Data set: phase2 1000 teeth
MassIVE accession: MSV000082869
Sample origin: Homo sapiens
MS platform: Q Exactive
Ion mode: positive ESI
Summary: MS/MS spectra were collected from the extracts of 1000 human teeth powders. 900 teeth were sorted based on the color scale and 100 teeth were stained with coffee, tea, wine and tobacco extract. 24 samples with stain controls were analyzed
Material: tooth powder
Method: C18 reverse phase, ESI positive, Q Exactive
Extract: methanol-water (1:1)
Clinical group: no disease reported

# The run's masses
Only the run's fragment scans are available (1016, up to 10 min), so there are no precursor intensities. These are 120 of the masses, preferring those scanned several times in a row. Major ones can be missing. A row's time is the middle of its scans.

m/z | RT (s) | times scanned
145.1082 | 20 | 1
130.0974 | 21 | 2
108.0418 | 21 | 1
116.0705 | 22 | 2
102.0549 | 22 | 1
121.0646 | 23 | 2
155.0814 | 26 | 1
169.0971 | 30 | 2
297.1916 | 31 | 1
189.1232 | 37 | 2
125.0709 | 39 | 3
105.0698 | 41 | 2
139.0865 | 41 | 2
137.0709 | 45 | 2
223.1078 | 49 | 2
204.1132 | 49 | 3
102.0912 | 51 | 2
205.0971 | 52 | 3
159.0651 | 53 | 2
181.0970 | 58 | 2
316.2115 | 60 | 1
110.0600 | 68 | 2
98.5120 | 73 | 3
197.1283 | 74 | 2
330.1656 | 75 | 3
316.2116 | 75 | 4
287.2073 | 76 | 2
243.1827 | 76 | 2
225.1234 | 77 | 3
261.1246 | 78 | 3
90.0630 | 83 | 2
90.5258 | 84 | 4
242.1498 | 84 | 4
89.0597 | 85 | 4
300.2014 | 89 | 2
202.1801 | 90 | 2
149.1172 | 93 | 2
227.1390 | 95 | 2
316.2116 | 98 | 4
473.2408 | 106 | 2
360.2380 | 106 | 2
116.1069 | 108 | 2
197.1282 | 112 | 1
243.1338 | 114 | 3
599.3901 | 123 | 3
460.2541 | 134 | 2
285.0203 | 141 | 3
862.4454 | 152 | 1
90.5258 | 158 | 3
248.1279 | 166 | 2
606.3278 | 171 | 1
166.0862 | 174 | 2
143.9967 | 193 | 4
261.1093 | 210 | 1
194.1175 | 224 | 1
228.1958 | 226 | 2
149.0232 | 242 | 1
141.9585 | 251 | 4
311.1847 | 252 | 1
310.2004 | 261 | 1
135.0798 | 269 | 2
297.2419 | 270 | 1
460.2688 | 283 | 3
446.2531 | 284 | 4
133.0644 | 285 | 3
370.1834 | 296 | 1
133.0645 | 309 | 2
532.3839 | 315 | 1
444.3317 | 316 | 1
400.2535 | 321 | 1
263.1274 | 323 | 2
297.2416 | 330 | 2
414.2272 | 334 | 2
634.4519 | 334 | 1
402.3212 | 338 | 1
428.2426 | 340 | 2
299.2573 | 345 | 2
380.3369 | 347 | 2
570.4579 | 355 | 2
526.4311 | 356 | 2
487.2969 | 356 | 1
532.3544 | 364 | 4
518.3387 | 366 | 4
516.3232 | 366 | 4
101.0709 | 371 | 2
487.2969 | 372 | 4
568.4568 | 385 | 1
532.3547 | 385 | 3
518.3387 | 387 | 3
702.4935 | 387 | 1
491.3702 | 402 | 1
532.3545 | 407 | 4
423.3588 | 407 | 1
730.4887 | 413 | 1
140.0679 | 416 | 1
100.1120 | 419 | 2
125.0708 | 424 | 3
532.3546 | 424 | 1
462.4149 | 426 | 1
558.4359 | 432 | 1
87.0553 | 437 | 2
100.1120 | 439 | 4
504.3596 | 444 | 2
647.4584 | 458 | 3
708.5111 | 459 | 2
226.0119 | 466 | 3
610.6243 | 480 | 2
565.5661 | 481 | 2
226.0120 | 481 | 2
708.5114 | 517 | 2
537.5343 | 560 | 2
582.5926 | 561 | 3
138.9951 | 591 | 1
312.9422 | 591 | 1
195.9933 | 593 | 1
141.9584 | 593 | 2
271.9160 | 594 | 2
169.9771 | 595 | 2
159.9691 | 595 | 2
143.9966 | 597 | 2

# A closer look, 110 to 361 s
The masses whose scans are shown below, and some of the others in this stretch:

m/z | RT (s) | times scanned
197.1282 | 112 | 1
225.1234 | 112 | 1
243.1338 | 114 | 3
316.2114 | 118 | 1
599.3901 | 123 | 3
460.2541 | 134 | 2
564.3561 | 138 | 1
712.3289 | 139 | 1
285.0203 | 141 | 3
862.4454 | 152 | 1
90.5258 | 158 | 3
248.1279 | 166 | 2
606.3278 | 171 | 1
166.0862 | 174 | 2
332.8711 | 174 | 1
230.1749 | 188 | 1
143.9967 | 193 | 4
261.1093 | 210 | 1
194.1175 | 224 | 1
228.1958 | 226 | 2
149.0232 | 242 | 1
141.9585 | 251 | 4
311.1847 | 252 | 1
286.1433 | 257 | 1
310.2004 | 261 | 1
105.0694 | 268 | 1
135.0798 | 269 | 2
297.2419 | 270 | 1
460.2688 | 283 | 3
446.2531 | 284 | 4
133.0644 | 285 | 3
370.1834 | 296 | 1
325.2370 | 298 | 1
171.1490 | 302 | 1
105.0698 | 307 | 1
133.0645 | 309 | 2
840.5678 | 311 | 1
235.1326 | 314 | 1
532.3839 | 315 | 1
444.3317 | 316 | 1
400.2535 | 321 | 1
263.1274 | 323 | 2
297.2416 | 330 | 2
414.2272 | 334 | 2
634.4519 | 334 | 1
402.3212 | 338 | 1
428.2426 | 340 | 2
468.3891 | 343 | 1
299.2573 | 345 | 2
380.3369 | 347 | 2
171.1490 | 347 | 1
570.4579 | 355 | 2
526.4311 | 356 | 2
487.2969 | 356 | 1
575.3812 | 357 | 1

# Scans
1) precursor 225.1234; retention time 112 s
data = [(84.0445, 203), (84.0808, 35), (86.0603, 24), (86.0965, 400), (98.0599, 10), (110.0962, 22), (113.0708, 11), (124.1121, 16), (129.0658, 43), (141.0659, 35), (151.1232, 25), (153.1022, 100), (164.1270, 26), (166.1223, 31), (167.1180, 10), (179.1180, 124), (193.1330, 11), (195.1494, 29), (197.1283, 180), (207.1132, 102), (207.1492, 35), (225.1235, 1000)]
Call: Ion C11H17N2O3+, likely [M+H]+ of C11H16N2O3; structure open.
Fragment ions: 84.0445 = C4H6NO+ | 84.0808 = C5H10N+ | 86.0603 = C4H8NO+ | 86.0965 = C5H12N+ | 110.0962 = C7H12N+ | 124.1121 = C8H14N+ | 129.0658 = C5H9N2O2+ loss of C6H8O | 141.0659 = C6H9N2O2+ loss of C5H8O | 151.1232 = C9H15N2+ loss of C2H2O3 | 153.1022 = C8H13N2O+ loss of C3H4O2 | 166.1223 = C10H16NO+ loss of CHNO2 | 179.1180 = C10H15N2O+ loss of CH2O2 | 197.1283 = C10H17N2O2+ loss of CO | 207.1132 = C11H15N2O2+ loss of H2O | 225.1235 = precursor

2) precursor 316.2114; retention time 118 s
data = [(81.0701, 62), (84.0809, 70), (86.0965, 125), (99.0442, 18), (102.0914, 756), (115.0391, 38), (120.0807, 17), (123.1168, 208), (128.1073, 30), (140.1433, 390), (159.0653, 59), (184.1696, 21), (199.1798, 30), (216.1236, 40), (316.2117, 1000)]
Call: Ion C16H30NO5+, likely [M+H]+ of C16H29NO5; structure open. Likely class: Fatty Acyls.
Fragment ions: 81.0701 = C6H9+ | 84.0809 = C5H10N+ | 86.0965 = C5H12N+ | 102.0914 = C5H12NO+ | 115.0391 = C5H7O3+ | 123.1168 = C9H15+ | 140.1433 = C9H18N+ | 159.0653 = C7H11O4+ | 216.1236 = C10H18NO4+ | 316.2117 = precursor
Candidates for C16H29NO5 [M+H]+, with the chance of each: COC(=O)CCC(=O)OCCN1C(C)(C)CC(O)CC1(C)C: 0.50 | C=C(CC(=O)OC)OOCCN1C(C)(C)CC(O)CC1(C)C: 0.06 | none of these: 0.44

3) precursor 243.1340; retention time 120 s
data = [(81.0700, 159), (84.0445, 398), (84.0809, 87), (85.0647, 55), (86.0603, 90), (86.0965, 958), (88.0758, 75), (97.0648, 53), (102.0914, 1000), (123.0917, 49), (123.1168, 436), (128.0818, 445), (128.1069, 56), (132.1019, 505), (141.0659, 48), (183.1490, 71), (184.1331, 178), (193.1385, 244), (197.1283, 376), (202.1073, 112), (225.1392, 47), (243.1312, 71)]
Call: Ion formula C11H19N2O4+; adduct and structure open. Likely class: Carboxylic acids and derivatives.
Fragment ions: 81.0700 = C6H9+ | 84.0445 = C4H6NO+ | 84.0809 = C5H10N+ | 85.0647 = C5H9O+ | 86.0603 = C4H8NO+ | 86.0965 = C5H12N+ | 88.0758 = C4H10NO+ | 97.0648 = C6H9O+ | 102.0914 = C5H12NO+ | 123.0917 = C7H11N2+ | 123.1168 = C9H15+ | 128.1069 = C7H14NO+ | 132.1019 = C6H14NO2+ | 141.0659 = C6H9N2O2+ | 184.1331 = C10H18NO2+ loss of CHNO2 | 197.1283 = C10H17N2O2+ loss of CH2O2 | 202.1073 = C9H16NO4+ loss of C2H3N | 243.1312 = precursor
Candidates, with the chance of each: Pyroglutamylleucine, CC(C)CC(NC(=O)C1CCC(=O)N1)C(=O)O as [M+H]+: 0.22 | CC(C)CC1NC(=O)C(CCC(=O)O)NC1=O as [M+H]+: 0.11 | Glu-Leu, CC(C)CC(NC(=O)C(N)CCC(=O)O)C(=O)O as [M+H-H2O]+: 0.06 | PyroglutamylIsoleucine, CCC(C)C(NC(=O)C1CCC(=O)N1)C(=O)O as [M+H]+: 0.04 | none of these: 0.57

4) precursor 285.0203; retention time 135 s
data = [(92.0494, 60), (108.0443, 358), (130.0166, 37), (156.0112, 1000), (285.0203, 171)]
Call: Level 2: Sulfachloropyridazine | C10H9ClN4O2S | [M+H]+ | Nc1ccc(S(=O)(=O)Nc2ccc(Cl)nn2)cc1.
Fragment ions: 92.0494 = C6H6N+ from *c1ccc(N)cc1 | 108.0443 = C6H6NO+ | 130.0166 = C4H5ClN3+ from *Nc1ccc(Cl)nn1 | 156.0112 = C6H6NO2S+ from *S(=O)(=O)c1ccc(N)cc1 | 285.0203 = precursor

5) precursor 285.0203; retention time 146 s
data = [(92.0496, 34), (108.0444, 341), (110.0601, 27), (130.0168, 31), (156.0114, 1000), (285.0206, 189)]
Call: [M+H]+ of Sulfachloropyridazine (C10H9ClN4O2S); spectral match. Nc1ccc(S(=O)(=O)Nc2ccc(Cl)nn2)cc1. Belongs to Benzenoids / Benzene and substituted derivatives.
Fragment ions: 92.0496 = C6H6N+ from *c1ccc(N)cc1 | 108.0444 = C6H6NO+ | 110.0601 = C6H8NO+ | 130.0168 = C4H5ClN3+ from *Nc1ccc(Cl)nn1 | 156.0114 = C6H6NO2S+ from *S(=O)(=O)c1ccc(N)cc1 | 285.0206 = precursor

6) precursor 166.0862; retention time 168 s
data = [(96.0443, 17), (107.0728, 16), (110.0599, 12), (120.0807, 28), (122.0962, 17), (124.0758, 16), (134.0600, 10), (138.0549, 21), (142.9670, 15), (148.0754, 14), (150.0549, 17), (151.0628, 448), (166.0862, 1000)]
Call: Ion C9H12NO2+, likely [M+H]+ of C9H11NO2; structure open.
Fragment ions: 120.0807 = C8H10N+ loss of CH2O2 | 138.0549 = C7H8NO2+ loss of C2H4 | 151.0628 = C8H9NO2+• | 166.0862 = precursor

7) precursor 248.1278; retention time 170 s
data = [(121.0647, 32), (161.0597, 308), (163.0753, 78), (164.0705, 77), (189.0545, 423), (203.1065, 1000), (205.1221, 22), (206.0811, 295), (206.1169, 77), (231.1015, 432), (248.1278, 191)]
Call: Ion formula C14H18NO3+; adduct and structure open.
Fragment ions: 161.0597 = C10H9O2+ loss of C4H9NO | 163.0753 = C10H11O2+ loss of C4H7NO | 164.0705 = C9H10NO2+ loss of C5H8O | 189.0545 = C11H9O3+ loss of C3H9N | 203.1065 = C13H15O2+ loss of CH3NO | 206.0811 = C11H12NO3+ loss of C3H6 | 206.1169 = C12H16NO2+ loss of C2H2O | 231.1015 = C14H15O3+ loss of NH3 | 248.1278 = precursor

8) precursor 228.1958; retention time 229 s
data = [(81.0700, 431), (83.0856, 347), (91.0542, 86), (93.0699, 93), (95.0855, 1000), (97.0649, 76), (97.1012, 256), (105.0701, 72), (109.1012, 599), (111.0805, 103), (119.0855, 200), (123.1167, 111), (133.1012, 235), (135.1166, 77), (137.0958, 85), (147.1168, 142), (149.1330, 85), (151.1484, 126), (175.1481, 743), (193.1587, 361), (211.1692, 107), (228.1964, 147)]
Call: Ion formula C13H26NO2+; adduct and structure open. Likely class: Fatty Acyls.
Fragment ions: 81.0700 = C6H9+ | 83.0856 = C6H11+ | 91.0542 = C7H7+ | 93.0699 = C7H9+ | 95.0855 = C7H11+ | 97.0649 = C6H9O+ | 97.1012 = C7H13+ | 105.0701 = C8H9+ | 109.1012 = C8H13+ | 111.0805 = C7H11O+ | 119.0855 = C9H11+ | 123.1167 = C9H15+ | 133.1012 = C10H13+ | 135.1166 = C10H15+ | 147.1168 = C11H15+ | 149.1330 = C11H17+ | 151.1484 = C11H19+ loss of C2H7NO2 | 175.1481 = C13H19+ loss of 2 H2O + NH3 | 193.1587 = C13H21O+ loss of H2O + NH3 | 211.1692 = C13H23O2+ loss of NH3 | 228.1964 = precursor

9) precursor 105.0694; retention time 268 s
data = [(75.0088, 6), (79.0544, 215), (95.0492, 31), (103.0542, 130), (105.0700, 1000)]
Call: Ion formula C8H9+; adduct and structure open.
Fragment ions: 79.0544 = C6H7+ loss of C2H2 | 105.0700 = precursor

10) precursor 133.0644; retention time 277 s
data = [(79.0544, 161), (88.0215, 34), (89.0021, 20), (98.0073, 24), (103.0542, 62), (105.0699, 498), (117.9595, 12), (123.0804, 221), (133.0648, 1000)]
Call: Ion formula C9H9O+; adduct and structure open. Likely class: Benzene and substituted derivatives.
Fragment ions: 79.0544 = C6H7+ loss of C3H2O | 103.0542 = C8H7+ loss of CH2O | 105.0699 = C8H9+ loss of CO | 133.0648 = precursor

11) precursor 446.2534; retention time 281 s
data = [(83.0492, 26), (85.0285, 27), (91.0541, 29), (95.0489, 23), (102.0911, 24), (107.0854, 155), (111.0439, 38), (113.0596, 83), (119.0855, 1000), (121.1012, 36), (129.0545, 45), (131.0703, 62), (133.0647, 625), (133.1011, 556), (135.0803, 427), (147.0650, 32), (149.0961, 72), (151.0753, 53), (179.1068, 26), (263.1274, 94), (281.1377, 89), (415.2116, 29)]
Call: Ion C25H36NO6+, likely [M+NH4]+ of C25H32O6; structure open.
Fragment ions: 107.0854 = C8H11+ | 113.0596 = C6H9O2+ | 119.0855 = C9H11+ | 129.0545 = C6H9O3+ | 131.0703 = C6H11O3+ | 133.0647 = C9H9O+ | 133.1011 = C10H13+ | 135.0803 = C9H11O+ | 149.0961 = C10H13O+ | 151.0753 = C9H11O2+ | 263.1274 = C15H19O4+ | 281.1377 = C15H21O5+
Candidates for C25H32O6 [M+NH4]+, with the chance of each: Cc1ccc(C2OC3COC(c4ccc(C(C)C)cc4)OC3C(C(O)CO)O2)cc1C: 0.19 | Cc1ccc(C2OCC3OC(c4ccc(C(C)C)cc4)OC(C(O)CO)C3O2)cc1C: 0.10 | Cc1ccc(C2OC(C(O)CO)C3OC(c4ccc(C)c(C)c4)OC(C)C3O2)cc1C: 0.05 | none of these: 0.66

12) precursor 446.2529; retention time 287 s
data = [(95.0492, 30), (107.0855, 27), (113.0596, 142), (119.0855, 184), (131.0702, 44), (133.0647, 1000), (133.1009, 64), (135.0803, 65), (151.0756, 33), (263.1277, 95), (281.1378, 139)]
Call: Ion C25H36NO6+, likely [M+NH4]+ of C25H32O6; structure open.
Fragment ions: 113.0596 = C6H9O2+ | 119.0855 = C9H11+ | 131.0702 = C6H11O3+ | 133.0647 = C9H9O+ | 133.1009 = C10H13+ | 135.0803 = C9H11O+ | 263.1277 = C15H19O4+ | 281.1378 = C15H21O5+
Candidates for C25H32O6 [M+NH4]+, with the chance of each: Cc1ccc(C2OC3COC(c4ccc(C(C)C)cc4)OC3C(C(O)CO)O2)cc1C: 0.19 | Cc1ccc(C2OCC3OC(c4ccc(C(C)C)cc4)OC(C(O)CO)C3O2)cc1C: 0.10 | Cc1ccc(C2OC(C(O)CO)C3OC(c4ccc(C)c(C)c4)OC(C)C3O2)cc1C: 0.05 | none of these: 0.66

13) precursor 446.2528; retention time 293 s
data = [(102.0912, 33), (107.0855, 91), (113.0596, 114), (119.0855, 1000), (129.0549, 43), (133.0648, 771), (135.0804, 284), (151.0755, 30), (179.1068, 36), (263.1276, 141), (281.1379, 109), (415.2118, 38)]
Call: Ion C25H36NO6+, likely [M+NH4]+ of C25H32O6; structure open.
Fragment ions: 107.0855 = C8H11+ | 113.0596 = C6H9O2+ | 119.0855 = C9H11+ | 129.0549 = C6H9O3+ | 133.0648 = C9H9O+ | 135.0804 = C9H11O+ | 263.1276 = C15H19O4+ | 281.1379 = C15H21O5+
Candidates for C25H32O6 [M+NH4]+, with the chance of each: Cc1ccc(C2OC3COC(c4ccc(C(C)C)cc4)OC3C(C(O)CO)O2)cc1C: 0.19 | Cc1ccc(C2OCC3OC(c4ccc(C(C)C)cc4)OC(C(O)CO)C3O2)cc1C: 0.10 | Cc1ccc(C2OC(C(O)CO)C3OC(c4ccc(C)c(C)c4)OC(C)C3O2)cc1C: 0.05 | none of these: 0.66

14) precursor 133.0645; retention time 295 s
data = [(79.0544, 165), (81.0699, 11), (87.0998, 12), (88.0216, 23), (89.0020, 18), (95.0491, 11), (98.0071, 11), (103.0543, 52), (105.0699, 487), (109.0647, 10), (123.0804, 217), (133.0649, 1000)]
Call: Ion formula C9H9O+; adduct and structure open.
Fragment ions: 79.0544 = C6H7+ loss of C3H2O | 103.0543 = C8H7+ loss of CH2O | 105.0699 = C8H9+ loss of CO | 133.0649 = precursor

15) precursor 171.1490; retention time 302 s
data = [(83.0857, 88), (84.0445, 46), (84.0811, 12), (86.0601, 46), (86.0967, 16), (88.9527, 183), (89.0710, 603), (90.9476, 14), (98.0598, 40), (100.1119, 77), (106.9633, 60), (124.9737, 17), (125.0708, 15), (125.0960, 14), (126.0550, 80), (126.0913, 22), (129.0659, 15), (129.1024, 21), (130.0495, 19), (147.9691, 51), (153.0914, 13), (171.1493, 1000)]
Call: Ion C9H19N2O+, likely [M+H]+ of C9H18N2O; structure open.
Fragment ions: 83.0857 = C6H11+ loss of C3H8N2O | 84.0445 = C4H6NO+ loss of C5H13N | 86.0601 = C4H8NO+ loss of C5H11N | 89.0710 = C3H9N2O+ loss of C6H10 | 98.0598 = C5H8NO+ loss of C4H11N | 100.1119 = C6H14N+ loss of C3H5NO | 171.1493 = precursor
Candidates for C9H18N2O [M+H]+, with the chance of each: 2-amino-N-cyclohexylpropanamide, CC(N)C(=O)NC1CCCCC1: 0.14 | 1-Cyclohexyl-3-ethylurea, CCNC(=O)NC1CCCCC1: 0.06 | none of these: 0.80

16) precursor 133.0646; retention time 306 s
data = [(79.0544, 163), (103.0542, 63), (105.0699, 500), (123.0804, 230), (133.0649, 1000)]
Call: Ion formula C9H9O+; adduct and structure open. Likely class: Benzene and substituted derivatives.
Fragment ions: 79.0544 = C6H7+ loss of C3H2O | 103.0542 = C8H7+ loss of CH2O | 105.0699 = C8H9+ loss of CO | 133.0649 = precursor

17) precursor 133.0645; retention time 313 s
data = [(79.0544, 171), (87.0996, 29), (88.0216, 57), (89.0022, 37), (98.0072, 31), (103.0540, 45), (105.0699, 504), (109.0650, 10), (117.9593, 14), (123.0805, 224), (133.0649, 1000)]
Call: Ion formula C9H9O+; adduct and structure open. Likely class: Benzene and substituted derivatives.
Fragment ions: 79.0544 = C6H7+ loss of C3H2O | 103.0540 = C8H7+ loss of CH2O | 105.0699 = C8H9+ loss of CO | 133.0649 = precursor

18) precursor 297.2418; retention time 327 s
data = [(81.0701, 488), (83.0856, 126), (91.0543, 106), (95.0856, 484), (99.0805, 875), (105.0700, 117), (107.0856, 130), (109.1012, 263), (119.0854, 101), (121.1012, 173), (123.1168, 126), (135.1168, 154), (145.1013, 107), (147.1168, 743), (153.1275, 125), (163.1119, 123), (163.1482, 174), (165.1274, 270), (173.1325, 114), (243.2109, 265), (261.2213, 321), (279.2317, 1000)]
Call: Ion formula C18H33O3+; adduct and structure open.
Fragment ions: 81.0701 = C6H9+ | 83.0856 = C6H11+ | 91.0543 = C7H7+ | 95.0856 = C7H11+ | 99.0805 = C6H11O+ | 105.0700 = C8H9+ | 107.0856 = C8H11+ | 109.1012 = C8H13+ | 119.0854 = C9H11+ | 121.1012 = C9H13+ | 123.1168 = C9H15+ | 135.1168 = C10H15+ | 145.1013 = C11H13+ | 147.1168 = C11H15+ | 153.1275 = C10H17O+ | 163.1119 = C11H15O+ | 163.1482 = C12H19+ | 165.1274 = C11H17O+ | 243.2109 = C18H27+ loss of 3 H2O | 261.2213 = C18H29O+ loss of 2 H2O | 279.2317 = C18H31O2+ loss of H2O

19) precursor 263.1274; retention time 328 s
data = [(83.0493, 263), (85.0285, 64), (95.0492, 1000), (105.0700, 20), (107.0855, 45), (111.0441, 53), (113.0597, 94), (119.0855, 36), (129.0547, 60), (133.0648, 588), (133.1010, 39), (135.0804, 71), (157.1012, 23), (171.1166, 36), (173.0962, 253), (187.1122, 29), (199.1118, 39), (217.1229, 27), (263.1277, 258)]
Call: Ion formula C15H19O4+; adduct and structure open.
Fragment ions: 83.0493 = C5H7O+ | 85.0285 = C4H5O2+ | 95.0492 = C6H7O+ | 107.0855 = C8H11+ | 111.0441 = C6H7O2+ | 113.0597 = C6H9O2+ | 129.0547 = C6H9O3+ | 133.0648 = C9H9O+ | 135.0804 = C9H11O+ | 173.0962 = C12H13O+ loss of C3H6O3 | 263.1277 = precursor

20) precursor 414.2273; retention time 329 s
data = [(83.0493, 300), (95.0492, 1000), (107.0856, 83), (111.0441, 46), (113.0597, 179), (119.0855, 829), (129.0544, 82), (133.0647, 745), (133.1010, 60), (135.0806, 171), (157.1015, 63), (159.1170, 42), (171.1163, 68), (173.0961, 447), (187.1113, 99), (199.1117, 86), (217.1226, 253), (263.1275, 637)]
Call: Ion formula C24H32NO5+; adduct and structure open.
Fragment ions: 83.0493 = C5H7O+ | 95.0492 = C6H7O+ | 107.0856 = C8H11+ | 111.0441 = C6H7O2+ | 113.0597 = C6H9O2+ | 119.0855 = C9H11+ | 129.0544 = C6H9O3+ | 133.0647 = C9H9O+ | 133.1010 = C10H13+ | 135.0806 = C9H11O+ | 157.1015 = C12H13+ | 159.1170 = C12H15+ | 171.1163 = C13H15+ | 173.0961 = C12H13O+ | 187.1113 = C13H15O+ | 199.1117 = C14H15O+ | 217.1226 = C14H17O2+ | 263.1275 = C15H19O4+

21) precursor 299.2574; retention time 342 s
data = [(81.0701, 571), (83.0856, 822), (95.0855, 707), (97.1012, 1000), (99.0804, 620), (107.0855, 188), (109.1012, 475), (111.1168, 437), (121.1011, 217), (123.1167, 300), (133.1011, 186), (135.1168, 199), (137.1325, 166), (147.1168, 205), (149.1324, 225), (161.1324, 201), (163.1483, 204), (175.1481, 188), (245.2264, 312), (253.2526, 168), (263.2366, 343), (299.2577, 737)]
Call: Ion formula C18H35O3+; adduct and structure open.
Fragment ions: 81.0701 = C6H9+ | 83.0856 = C6H11+ | 95.0855 = C7H11+ | 97.1012 = C7H13+ | 99.0804 = C6H11O+ | 107.0855 = C8H11+ | 109.1012 = C8H13+ | 111.1168 = C8H15+ | 121.1011 = C9H13+ | 123.1167 = C9H15+ | 133.1011 = C10H13+ | 135.1168 = C10H15+ | 137.1325 = C10H17+ | 147.1168 = C11H15+ | 149.1324 = C11H17+ | 161.1324 = C12H17+ | 163.1483 = C12H19+ | 245.2264 = C18H29+ loss of 3 H2O | 253.2526 = C17H33O+ loss of CH2O2 | 263.2366 = C18H31O+ loss of 2 H2O | 299.2577 = precursor

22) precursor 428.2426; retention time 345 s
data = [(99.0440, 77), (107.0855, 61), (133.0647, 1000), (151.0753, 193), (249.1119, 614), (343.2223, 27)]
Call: Ion formula probably C25H34NO5+.
Fragment ions: 99.0440 = C5H7O2+ | 107.0855 = C8H11+ | 133.0647 = C9H9O+ | 151.0753 = C9H11O2+ | 249.1119 = C14H17O4+

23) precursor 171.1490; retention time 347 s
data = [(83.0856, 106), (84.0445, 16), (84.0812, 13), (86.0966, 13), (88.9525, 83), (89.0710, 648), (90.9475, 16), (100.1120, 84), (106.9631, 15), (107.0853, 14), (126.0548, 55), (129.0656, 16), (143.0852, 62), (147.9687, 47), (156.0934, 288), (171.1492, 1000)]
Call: Ion C9H19N2O+, likely [M+H]+ of C9H18N2O; structure open.
Fragment ions: 83.0856 = C6H11+ loss of C3H8N2O | 89.0710 = C3H9N2O+ loss of C6H10 | 100.1120 = C6H14N+ loss of C3H5NO | 171.1492 = precursor
Candidates for C9H18N2O [M+H]+, with the chance of each: 2-amino-N-cyclohexylpropanamide, CC(N)C(=O)NC1CCCCC1: 0.10 | none of these: 0.90

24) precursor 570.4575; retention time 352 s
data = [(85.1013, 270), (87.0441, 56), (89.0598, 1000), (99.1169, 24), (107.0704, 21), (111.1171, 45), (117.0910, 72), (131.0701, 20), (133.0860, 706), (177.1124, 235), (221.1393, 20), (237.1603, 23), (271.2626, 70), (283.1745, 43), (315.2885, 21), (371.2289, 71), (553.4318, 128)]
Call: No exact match. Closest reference: Polidocanol, CCCCCCCCCCCCOCCOCCOCCOCCOCCOCCOCCOCCOCCO ([M+NH4]+ 600.4681), shifted by -30.0106 (-CH2O). That gives C29H60O9 ([M+NH4]+). The scaffold is a hypothesis.
Fragment ions: 85.1013 = C6H13+ | 87.0441 = C4H7O2+ | 89.0598 = C4H9O2+ | 99.1169 = C7H15+ | 107.0704 = C4H11O3+ | 111.1171 = C8H15+ | 117.0910 = C6H13O2+ | 131.0701 = C6H11O3+ | 133.0860 = C6H13O3+ | 177.1124 = C8H17O4+ | 221.1393 = C10H21O5+ | 271.2626 = C17H35O2+ | 283.1745 = C12H27O7+ | 371.2289 = C16H35O9+ | 553.4318 = C29H61O9+ loss of NH3

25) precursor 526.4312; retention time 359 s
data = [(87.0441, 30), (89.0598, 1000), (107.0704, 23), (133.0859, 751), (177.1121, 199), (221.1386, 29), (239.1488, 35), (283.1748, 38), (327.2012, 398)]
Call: Ion C27H60NO8+, likely [M+NH4]+ of C27H56O8; structure open. Likely class: Organooxygen compounds.
Fragment ions: 327.2012 = C14H31O8+
Candidates for C27H56O8 [M+NH4]+, with the chance of each: CCCCCCCCCCCCCOCCOCCOCCOCCOCCOCCOCCO: 0.19 | CCCCCCCCCCCC(C)OCCOCCOCCOCCOCCOCCOCCO (in silico): 0.10 | none of these: 0.71

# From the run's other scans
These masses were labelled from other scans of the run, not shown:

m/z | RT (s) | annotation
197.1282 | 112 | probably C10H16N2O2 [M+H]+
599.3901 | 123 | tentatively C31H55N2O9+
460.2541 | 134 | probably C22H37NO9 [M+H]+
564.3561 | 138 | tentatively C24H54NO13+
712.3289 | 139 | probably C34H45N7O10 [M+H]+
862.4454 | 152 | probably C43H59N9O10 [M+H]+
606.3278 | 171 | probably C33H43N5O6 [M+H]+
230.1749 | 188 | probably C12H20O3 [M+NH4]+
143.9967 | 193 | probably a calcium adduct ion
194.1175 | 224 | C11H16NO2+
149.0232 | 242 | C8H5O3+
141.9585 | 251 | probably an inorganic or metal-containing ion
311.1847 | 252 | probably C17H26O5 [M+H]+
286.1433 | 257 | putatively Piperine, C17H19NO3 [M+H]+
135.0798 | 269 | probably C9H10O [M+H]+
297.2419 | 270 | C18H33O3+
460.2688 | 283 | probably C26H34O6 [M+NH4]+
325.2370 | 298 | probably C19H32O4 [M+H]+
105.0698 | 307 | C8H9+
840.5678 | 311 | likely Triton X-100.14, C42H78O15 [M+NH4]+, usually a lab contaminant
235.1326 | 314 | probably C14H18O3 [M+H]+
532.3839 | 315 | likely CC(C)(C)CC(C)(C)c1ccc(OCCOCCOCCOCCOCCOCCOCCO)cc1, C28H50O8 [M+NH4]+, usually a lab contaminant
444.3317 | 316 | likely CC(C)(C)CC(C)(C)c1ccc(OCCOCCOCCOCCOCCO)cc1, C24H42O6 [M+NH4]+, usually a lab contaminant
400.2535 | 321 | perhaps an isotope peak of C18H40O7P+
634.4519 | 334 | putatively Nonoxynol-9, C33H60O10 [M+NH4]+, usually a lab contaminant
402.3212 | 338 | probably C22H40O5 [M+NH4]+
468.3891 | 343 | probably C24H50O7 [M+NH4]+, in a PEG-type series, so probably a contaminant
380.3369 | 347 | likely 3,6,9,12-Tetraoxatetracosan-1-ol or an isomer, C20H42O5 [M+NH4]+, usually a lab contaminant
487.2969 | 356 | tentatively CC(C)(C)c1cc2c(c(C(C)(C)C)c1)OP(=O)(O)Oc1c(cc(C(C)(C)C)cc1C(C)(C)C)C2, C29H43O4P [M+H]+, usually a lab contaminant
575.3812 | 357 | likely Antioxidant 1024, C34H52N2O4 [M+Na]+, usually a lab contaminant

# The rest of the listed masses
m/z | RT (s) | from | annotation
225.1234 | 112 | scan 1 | probably C11H16N2O3 [M+H]+
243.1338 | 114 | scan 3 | C11H19N2O4+
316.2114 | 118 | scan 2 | probably C16H29NO5 [M+H]+
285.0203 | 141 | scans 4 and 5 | putatively Sulfachloropyridazine, C10H9ClN4O2S [M+H]+, often an added standard
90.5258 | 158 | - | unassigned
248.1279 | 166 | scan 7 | C14H18NO3+
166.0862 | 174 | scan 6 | probably C9H11NO2 [M+H]+
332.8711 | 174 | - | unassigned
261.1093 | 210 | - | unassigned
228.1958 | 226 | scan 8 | C13H26NO2+
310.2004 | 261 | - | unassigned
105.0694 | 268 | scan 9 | C8H9+
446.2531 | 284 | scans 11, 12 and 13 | probably C25H32O6 [M+NH4]+
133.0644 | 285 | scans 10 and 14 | C9H9O+
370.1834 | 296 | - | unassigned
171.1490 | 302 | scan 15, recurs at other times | probably C9H18N2O [M+H]+ (perhaps background, or a peak's tail)
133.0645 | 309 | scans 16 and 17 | C9H9O+
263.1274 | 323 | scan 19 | C15H19O4+
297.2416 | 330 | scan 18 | C18H33O3+
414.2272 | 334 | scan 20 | C24H32NO5+
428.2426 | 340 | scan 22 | tentatively C25H34NO5+
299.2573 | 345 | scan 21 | C18H35O3+
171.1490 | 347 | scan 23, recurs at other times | probably C9H18N2O [M+H]+ (perhaps background, or a peak's tail)
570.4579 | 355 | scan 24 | probably C29H60O9 [M+NH4]+, in a PEG-type series, so probably a contaminant
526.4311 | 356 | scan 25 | probably C27H56O8 [M+NH4]+, in a PEG-type series, so probably a contaminant